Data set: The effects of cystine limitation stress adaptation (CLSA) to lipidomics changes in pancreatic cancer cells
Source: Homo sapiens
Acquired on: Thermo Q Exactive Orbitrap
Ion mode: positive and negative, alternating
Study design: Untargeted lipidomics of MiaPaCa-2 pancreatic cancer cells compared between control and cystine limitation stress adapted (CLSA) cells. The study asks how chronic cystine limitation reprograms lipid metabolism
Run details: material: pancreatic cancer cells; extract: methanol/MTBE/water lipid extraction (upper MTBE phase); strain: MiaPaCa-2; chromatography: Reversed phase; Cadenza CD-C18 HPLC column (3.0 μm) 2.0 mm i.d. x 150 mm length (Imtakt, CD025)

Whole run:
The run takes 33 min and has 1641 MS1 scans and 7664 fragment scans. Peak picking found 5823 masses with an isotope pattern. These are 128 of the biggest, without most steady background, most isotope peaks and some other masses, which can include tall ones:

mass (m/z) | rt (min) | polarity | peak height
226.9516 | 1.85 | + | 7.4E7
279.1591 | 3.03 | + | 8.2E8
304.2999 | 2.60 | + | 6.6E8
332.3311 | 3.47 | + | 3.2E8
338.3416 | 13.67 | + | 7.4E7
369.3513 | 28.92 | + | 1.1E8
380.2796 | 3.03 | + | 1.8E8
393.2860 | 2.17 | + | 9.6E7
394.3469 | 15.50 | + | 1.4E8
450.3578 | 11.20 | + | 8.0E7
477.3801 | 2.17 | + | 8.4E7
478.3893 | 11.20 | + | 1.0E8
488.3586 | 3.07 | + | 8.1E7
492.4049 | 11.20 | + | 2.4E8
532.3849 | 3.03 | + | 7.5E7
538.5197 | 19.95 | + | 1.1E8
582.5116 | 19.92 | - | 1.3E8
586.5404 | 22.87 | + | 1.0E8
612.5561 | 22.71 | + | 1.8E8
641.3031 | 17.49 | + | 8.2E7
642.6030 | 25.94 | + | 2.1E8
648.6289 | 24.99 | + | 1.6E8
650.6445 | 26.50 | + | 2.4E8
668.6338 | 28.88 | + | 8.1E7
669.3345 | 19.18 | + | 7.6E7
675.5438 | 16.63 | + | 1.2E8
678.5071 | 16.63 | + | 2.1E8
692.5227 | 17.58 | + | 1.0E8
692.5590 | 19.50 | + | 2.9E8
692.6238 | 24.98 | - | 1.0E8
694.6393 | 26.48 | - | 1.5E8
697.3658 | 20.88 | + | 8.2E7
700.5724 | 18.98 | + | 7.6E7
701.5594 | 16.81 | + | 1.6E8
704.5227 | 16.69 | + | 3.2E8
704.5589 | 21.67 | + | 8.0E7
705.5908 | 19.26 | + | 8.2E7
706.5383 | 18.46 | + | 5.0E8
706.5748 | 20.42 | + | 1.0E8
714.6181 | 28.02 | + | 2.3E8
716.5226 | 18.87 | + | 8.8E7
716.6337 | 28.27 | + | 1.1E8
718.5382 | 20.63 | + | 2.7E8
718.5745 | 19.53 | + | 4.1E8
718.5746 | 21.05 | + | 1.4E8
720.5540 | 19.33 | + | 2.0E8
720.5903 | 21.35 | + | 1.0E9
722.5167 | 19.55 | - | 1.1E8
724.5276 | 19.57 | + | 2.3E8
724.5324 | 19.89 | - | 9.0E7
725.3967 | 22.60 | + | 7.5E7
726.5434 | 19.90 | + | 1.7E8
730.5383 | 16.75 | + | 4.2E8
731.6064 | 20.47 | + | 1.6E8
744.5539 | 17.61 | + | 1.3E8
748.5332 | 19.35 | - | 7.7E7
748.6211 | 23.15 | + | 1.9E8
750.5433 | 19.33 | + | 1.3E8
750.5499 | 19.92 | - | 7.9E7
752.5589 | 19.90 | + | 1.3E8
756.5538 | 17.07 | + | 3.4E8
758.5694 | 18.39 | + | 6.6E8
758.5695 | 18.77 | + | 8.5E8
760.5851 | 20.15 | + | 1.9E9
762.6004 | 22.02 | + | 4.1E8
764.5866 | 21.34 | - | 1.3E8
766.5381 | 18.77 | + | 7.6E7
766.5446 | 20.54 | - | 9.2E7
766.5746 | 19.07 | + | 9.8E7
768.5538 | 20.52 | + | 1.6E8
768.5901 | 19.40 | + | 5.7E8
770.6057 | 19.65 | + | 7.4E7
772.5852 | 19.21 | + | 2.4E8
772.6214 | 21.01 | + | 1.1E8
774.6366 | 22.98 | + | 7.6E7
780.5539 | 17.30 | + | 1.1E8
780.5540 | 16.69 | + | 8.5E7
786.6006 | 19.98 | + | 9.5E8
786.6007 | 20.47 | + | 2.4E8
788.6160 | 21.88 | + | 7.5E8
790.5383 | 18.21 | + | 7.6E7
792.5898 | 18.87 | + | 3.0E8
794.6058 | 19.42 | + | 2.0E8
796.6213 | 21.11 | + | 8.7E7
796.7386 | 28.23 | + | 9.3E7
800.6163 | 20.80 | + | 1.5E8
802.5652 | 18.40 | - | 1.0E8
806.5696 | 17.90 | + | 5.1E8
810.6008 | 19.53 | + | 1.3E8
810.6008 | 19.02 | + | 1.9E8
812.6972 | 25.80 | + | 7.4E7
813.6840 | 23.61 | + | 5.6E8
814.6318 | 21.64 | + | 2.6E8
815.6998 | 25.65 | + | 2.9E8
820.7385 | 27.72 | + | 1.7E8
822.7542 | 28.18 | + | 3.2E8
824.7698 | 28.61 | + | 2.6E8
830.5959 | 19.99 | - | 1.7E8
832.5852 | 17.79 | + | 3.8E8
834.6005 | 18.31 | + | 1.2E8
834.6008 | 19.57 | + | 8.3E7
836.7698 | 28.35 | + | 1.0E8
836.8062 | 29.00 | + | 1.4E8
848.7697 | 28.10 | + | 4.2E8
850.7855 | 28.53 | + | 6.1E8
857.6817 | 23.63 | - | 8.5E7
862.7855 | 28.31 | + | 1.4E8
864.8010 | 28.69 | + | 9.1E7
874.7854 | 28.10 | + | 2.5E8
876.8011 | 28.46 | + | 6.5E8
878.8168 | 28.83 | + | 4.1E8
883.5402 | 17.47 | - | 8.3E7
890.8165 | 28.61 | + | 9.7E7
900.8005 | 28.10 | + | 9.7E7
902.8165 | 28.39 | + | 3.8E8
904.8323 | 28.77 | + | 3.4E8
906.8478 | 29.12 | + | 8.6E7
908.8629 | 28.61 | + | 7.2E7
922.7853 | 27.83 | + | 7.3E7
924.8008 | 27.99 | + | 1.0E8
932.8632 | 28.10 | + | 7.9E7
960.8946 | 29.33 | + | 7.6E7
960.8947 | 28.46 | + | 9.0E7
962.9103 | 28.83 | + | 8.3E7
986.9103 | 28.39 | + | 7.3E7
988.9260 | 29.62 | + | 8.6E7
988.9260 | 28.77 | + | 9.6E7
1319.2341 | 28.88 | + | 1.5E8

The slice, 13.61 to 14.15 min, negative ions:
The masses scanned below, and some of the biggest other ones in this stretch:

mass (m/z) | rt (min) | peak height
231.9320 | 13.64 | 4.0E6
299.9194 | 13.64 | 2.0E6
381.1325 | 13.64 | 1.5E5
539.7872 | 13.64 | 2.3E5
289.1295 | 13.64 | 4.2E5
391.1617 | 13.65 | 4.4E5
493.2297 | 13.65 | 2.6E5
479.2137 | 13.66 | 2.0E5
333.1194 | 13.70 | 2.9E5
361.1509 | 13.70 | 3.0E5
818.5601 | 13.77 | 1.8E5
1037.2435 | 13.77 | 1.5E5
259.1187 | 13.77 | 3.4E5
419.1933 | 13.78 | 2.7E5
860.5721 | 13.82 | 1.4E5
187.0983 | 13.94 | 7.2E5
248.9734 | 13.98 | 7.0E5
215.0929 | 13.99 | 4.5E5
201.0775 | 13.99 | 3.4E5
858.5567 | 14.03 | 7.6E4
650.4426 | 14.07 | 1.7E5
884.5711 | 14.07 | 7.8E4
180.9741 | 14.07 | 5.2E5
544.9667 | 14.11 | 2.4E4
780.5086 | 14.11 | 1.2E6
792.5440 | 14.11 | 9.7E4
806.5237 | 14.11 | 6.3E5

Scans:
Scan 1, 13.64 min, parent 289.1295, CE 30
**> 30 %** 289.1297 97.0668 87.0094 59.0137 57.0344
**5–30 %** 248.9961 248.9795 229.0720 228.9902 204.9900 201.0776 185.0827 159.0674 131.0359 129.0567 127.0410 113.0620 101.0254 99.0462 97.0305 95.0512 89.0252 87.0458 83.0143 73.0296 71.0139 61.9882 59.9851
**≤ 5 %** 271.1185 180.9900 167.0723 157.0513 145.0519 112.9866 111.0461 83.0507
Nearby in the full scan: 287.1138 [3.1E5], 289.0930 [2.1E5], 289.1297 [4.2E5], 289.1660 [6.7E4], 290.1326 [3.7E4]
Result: Tentative composition C13H21O7-.
Annotated peaks:
  m/z 57.0344 C3H5O-
  m/z 59.0137 C2H3O2-
  m/z 71.0139 C3H3O2-
  m/z 73.0296 C3H5O2-
  m/z 83.0143 C4H3O2-
  m/z 87.0094 C3H3O3-
  m/z 87.0458 C4H7O2-
  m/z 89.0252 C3H5O3-
  m/z 95.0512 C6H7O-
  m/z 97.0305 C5H5O2-
  m/z 97.0668 C6H9O-
  m/z 99.0462 C5H7O2-
  m/z 101.0254 C4H5O3-
  m/z 111.0461 C6H7O2-
  m/z 127.0410 C6H7O3-
  m/z 129.0567 C6H9O3-
  m/z 131.0359 C5H7O4-
  m/z 159.0674 C7H11O4-
  m/z 167.0723 C9H11O3-
  m/z 185.0827 C9H13O4-
  m/z 201.0776 C9H13O5- (loss of C4H8O2)
  m/z 229.0720 C10H13O6- (loss of C3H8O)
  m/z 289.1297 C13H21O7- precursor

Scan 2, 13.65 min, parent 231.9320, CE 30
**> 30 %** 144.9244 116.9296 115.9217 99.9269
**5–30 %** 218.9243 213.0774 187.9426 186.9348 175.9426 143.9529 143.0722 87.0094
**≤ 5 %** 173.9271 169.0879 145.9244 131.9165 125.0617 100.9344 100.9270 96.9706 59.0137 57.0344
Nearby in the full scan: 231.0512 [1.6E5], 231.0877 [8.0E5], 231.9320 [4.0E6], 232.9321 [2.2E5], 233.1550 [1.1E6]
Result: Reads as inorganic or metal-containing ion.

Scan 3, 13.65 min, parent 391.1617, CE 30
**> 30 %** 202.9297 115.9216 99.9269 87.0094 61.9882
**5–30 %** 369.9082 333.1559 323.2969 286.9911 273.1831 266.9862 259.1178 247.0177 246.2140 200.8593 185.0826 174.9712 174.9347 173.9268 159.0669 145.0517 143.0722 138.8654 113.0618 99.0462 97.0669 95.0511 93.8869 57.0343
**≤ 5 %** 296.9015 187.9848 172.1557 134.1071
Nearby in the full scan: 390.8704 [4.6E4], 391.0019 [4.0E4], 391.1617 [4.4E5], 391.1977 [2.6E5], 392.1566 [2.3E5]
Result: Fragments with one fitting formula: 143.0722 C7H11O3-, 95.0511 C6H7O-, 87.0094 C3H3O3-, 57.0343 C3H5O-.

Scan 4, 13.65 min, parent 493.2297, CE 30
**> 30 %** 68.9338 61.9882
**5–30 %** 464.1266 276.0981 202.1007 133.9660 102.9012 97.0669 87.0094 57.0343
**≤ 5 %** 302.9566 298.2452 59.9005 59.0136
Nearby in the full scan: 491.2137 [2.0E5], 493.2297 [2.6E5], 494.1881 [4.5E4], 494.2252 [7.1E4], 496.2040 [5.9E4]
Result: Fragments with one fitting formula: 87.0094 C3H3O3-, 57.0343 C3H5O-.

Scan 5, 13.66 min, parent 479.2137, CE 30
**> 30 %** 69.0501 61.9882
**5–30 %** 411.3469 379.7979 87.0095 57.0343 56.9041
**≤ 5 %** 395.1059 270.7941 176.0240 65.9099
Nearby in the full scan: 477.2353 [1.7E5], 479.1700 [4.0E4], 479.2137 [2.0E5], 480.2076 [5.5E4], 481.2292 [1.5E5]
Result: Fragments with one fitting formula: 87.0095 C3H3O3-, 57.0343 C3H5O-.

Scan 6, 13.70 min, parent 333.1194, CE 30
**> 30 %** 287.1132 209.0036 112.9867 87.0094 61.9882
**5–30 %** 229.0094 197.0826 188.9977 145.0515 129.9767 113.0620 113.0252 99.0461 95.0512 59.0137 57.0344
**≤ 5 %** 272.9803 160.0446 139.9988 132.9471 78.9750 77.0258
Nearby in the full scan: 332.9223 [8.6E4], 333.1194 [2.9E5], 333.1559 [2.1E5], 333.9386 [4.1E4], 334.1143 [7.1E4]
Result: The ion is C14H21O9-. Another ion of the same compound would help confirm this. The spectrum may be mixed.

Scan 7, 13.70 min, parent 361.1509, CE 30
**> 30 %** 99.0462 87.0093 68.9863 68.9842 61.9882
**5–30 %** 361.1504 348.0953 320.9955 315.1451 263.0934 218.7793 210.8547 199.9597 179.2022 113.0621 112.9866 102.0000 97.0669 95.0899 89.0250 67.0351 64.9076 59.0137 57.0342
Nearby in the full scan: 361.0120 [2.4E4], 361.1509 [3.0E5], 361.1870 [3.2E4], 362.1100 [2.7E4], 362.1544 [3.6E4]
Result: Neutral losses: CH2O2 to 315.1451. Fragments with one fitting formula: 89.0250 C3H5O3-, 87.0093 C3H3O3-, 59.0137 C2H3O2-, 57.0342 C3H5O-. Often a marker: 89.0250 (lactate); isomers are possible.

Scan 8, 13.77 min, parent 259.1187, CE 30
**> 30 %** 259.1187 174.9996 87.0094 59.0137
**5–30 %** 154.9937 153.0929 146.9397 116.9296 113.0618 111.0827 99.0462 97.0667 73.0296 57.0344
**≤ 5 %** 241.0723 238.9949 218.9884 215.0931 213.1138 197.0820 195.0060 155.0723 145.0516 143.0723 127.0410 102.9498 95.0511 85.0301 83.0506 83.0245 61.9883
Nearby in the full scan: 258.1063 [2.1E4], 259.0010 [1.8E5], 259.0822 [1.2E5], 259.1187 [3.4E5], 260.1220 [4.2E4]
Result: Tentative composition C12H19O6-.
Annotated peaks:
  m/z 57.0344 C3H5O-
  m/z 59.0137 C2H3O2-
  m/z 73.0296 C3H5O2-
  m/z 87.0094 C3H3O3-
  m/z 97.0667 C6H9O-
  m/z 99.0462 C5H7O2-
  m/z 113.0618 C6H9O2-
  m/z 127.0410 C6H7O3-
  m/z 143.0723 C7H11O3-
  m/z 153.0929 C9H13O2-
  m/z 215.0931 C10H15O5- (loss of C2H4O)
  m/z 259.1187 C12H19O6- precursor

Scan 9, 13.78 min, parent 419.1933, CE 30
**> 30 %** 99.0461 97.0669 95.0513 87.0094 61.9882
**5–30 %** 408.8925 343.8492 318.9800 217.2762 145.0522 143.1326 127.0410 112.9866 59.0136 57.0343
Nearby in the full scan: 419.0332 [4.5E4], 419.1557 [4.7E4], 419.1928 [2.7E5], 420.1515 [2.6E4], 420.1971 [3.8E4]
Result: Reads as magnesium adduct ion (MgC18H34NO6Cl-).

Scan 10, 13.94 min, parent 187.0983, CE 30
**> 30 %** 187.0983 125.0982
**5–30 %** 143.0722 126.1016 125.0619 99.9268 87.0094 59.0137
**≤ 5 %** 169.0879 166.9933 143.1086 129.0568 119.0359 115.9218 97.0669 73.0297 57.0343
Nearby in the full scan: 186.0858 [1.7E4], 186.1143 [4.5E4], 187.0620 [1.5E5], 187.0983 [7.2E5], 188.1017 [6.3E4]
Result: Tentative composition C9H15O4-. This spectrum alone may not be enough to confirm it.
Annotated peaks:
  m/z 59.0137 C2H3O2-
  m/z 87.0094 C3H3O3-
  m/z 125.0619 C7H9O2- (loss of C2H6O2)
  m/z 125.0982 C8H13O- (loss of CH2O3)
  m/z 143.0722 C7H11O3- (loss of C2H4O)
  m/z 187.0983 C9H15O4- precursor

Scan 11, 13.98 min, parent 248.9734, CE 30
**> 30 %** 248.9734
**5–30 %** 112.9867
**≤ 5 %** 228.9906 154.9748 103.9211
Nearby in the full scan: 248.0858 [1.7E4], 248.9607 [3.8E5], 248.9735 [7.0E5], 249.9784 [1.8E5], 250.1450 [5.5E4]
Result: Reads as inorganic or metal-containing ion.

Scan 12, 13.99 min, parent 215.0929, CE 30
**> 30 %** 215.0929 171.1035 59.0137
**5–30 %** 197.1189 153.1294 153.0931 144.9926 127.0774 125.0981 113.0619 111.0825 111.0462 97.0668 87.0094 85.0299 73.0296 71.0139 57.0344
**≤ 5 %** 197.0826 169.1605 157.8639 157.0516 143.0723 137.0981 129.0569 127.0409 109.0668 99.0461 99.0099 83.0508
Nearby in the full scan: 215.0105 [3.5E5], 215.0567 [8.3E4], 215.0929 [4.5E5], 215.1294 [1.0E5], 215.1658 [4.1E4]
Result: Tentative composition C10H15O5-. The spectrum may be mixed.
Annotated peaks:
  m/z 57.0344 C3H5O-
  m/z 59.0137 C2H3O2-
  m/z 71.0139 C3H3O2-
  m/z 73.0296 C3H5O2-
  m/z 83.0508 C5H7O-
  m/z 85.0299 C4H5O2-
  m/z 87.0094 C3H3O3-
  m/z 97.0668 C6H9O-
  m/z 99.0461 C5H7O2-
  m/z 109.0668 C7H9O-
  m/z 111.0462 C6H7O2-
  m/z 111.0825 C7H11O-
  m/z 125.0981 C8H13O- (loss of C2H2O4)
  m/z 127.0409 C6H7O3- (loss of C4H8O2)
  m/z 127.0774 C7H11O2- (loss of C3H4O3)
  m/z 153.0931 C9H13O2- (loss of CH2O3)
  m/z 157.0516 C7H9O4- (loss of C3H6O)
  m/z 171.1035 C9H15O3- (loss of CO2)
  m/z 215.0929 C10H15O5- precursor

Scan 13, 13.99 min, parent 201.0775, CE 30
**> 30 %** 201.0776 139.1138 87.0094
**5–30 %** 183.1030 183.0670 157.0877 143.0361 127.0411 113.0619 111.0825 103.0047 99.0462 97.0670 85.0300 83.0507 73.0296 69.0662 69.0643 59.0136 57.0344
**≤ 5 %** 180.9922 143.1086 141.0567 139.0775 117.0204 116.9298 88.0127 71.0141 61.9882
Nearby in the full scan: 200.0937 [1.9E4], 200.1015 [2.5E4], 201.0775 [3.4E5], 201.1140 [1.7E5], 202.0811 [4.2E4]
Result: Tentative composition C9H13O5-.
Annotated peaks:
  m/z 57.0344 C3H5O-
  m/z 59.0136 C2H3O2-
  m/z 73.0296 C3H5O2-
  m/z 83.0507 C5H7O-
  m/z 85.0300 C4H5O2-
  m/z 87.0094 C3H3O3-
  m/z 97.0670 C6H9O-
  m/z 99.0462 C5H7O2-
  m/z 103.0047 C3H3O4- (loss of C6H10O)
  m/z 111.0825 C7H11O- (loss of C2H2O4)
  m/z 127.0411 C6H7O3- (loss of C3H6O2)
  m/z 143.0361 C6H7O4- (loss of C3H6O)
  m/z 157.0877 C8H13O3- (loss of CO2)
  m/z 183.0670 C9H11O4- (loss of H2O)
  m/z 201.0776 C9H13O5- precursor

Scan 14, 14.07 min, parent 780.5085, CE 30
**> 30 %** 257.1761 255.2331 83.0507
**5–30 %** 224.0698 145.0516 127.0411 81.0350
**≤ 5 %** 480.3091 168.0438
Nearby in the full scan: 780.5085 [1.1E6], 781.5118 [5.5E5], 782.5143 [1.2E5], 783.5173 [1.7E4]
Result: Fragments with one fitting formula: 83.0507 C5H7O-, 81.0350 C5H5O-.

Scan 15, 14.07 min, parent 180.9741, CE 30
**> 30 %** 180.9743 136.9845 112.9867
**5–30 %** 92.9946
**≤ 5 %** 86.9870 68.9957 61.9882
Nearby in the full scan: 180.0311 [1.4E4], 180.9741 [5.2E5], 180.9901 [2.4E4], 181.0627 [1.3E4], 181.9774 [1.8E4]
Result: Reads as inorganic or metal-containing ion.

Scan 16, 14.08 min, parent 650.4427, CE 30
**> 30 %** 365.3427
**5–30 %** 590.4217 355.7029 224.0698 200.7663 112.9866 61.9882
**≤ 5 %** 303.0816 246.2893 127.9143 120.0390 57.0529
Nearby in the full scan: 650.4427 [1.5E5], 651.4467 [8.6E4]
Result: Fragments are those of a lysophosphatidylcholine. Mass fits LPC 24:1, C32H64NO7P, as [M+HCOO]-.
Annotated peaks:
  m/z 224.0698 C7H15NO5P-
  m/z 365.3427 C24H45O2-
  m/z 590.4217 C31H61NO7P- (loss of C2H4O2)

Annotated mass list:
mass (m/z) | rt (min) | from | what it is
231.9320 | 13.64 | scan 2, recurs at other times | probably an inorganic or metal-containing ion (perhaps background, or a peak's tail)
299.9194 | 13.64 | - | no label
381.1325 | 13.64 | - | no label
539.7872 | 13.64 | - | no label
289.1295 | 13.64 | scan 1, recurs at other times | tentatively C13H21O7- (perhaps background, or a peak's tail)
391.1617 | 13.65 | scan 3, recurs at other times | no label (perhaps background, or a peak's tail)
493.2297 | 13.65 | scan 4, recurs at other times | no label (perhaps background, or a peak's tail)
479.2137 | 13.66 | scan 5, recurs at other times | no label (perhaps background, or a peak's tail)
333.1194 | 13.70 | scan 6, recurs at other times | probably C14H21O9- (the spectrum may be mixed) (perhaps background, or a peak's tail)
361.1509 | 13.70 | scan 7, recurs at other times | no label (perhaps background, or a peak's tail)
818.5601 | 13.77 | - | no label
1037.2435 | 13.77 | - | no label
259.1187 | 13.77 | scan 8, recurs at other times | tentatively C12H19O6- (perhaps background, or a peak's tail)
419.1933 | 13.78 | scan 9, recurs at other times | probably a magnesium adduct ion (perhaps background, or a peak's tail)
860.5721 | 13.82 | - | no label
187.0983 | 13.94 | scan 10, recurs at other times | tentatively C9H15O4- (perhaps background, or a peak's tail)
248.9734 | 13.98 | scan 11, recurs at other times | probably an inorganic or metal-containing ion (perhaps background, or a peak's tail)
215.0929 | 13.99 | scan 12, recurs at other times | tentatively C10H15O5- (the spectrum may be mixed) (perhaps background, or a peak's tail)
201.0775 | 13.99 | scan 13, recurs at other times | tentatively C9H13O5- (perhaps background, or a peak's tail)
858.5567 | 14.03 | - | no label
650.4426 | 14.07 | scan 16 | LPC 24:1, C32H64NO7P [M+HCOO]-
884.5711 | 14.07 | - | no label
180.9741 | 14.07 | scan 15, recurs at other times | probably an inorganic or metal-containing ion (perhaps background, or a peak's tail)
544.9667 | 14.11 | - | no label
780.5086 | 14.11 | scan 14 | no label
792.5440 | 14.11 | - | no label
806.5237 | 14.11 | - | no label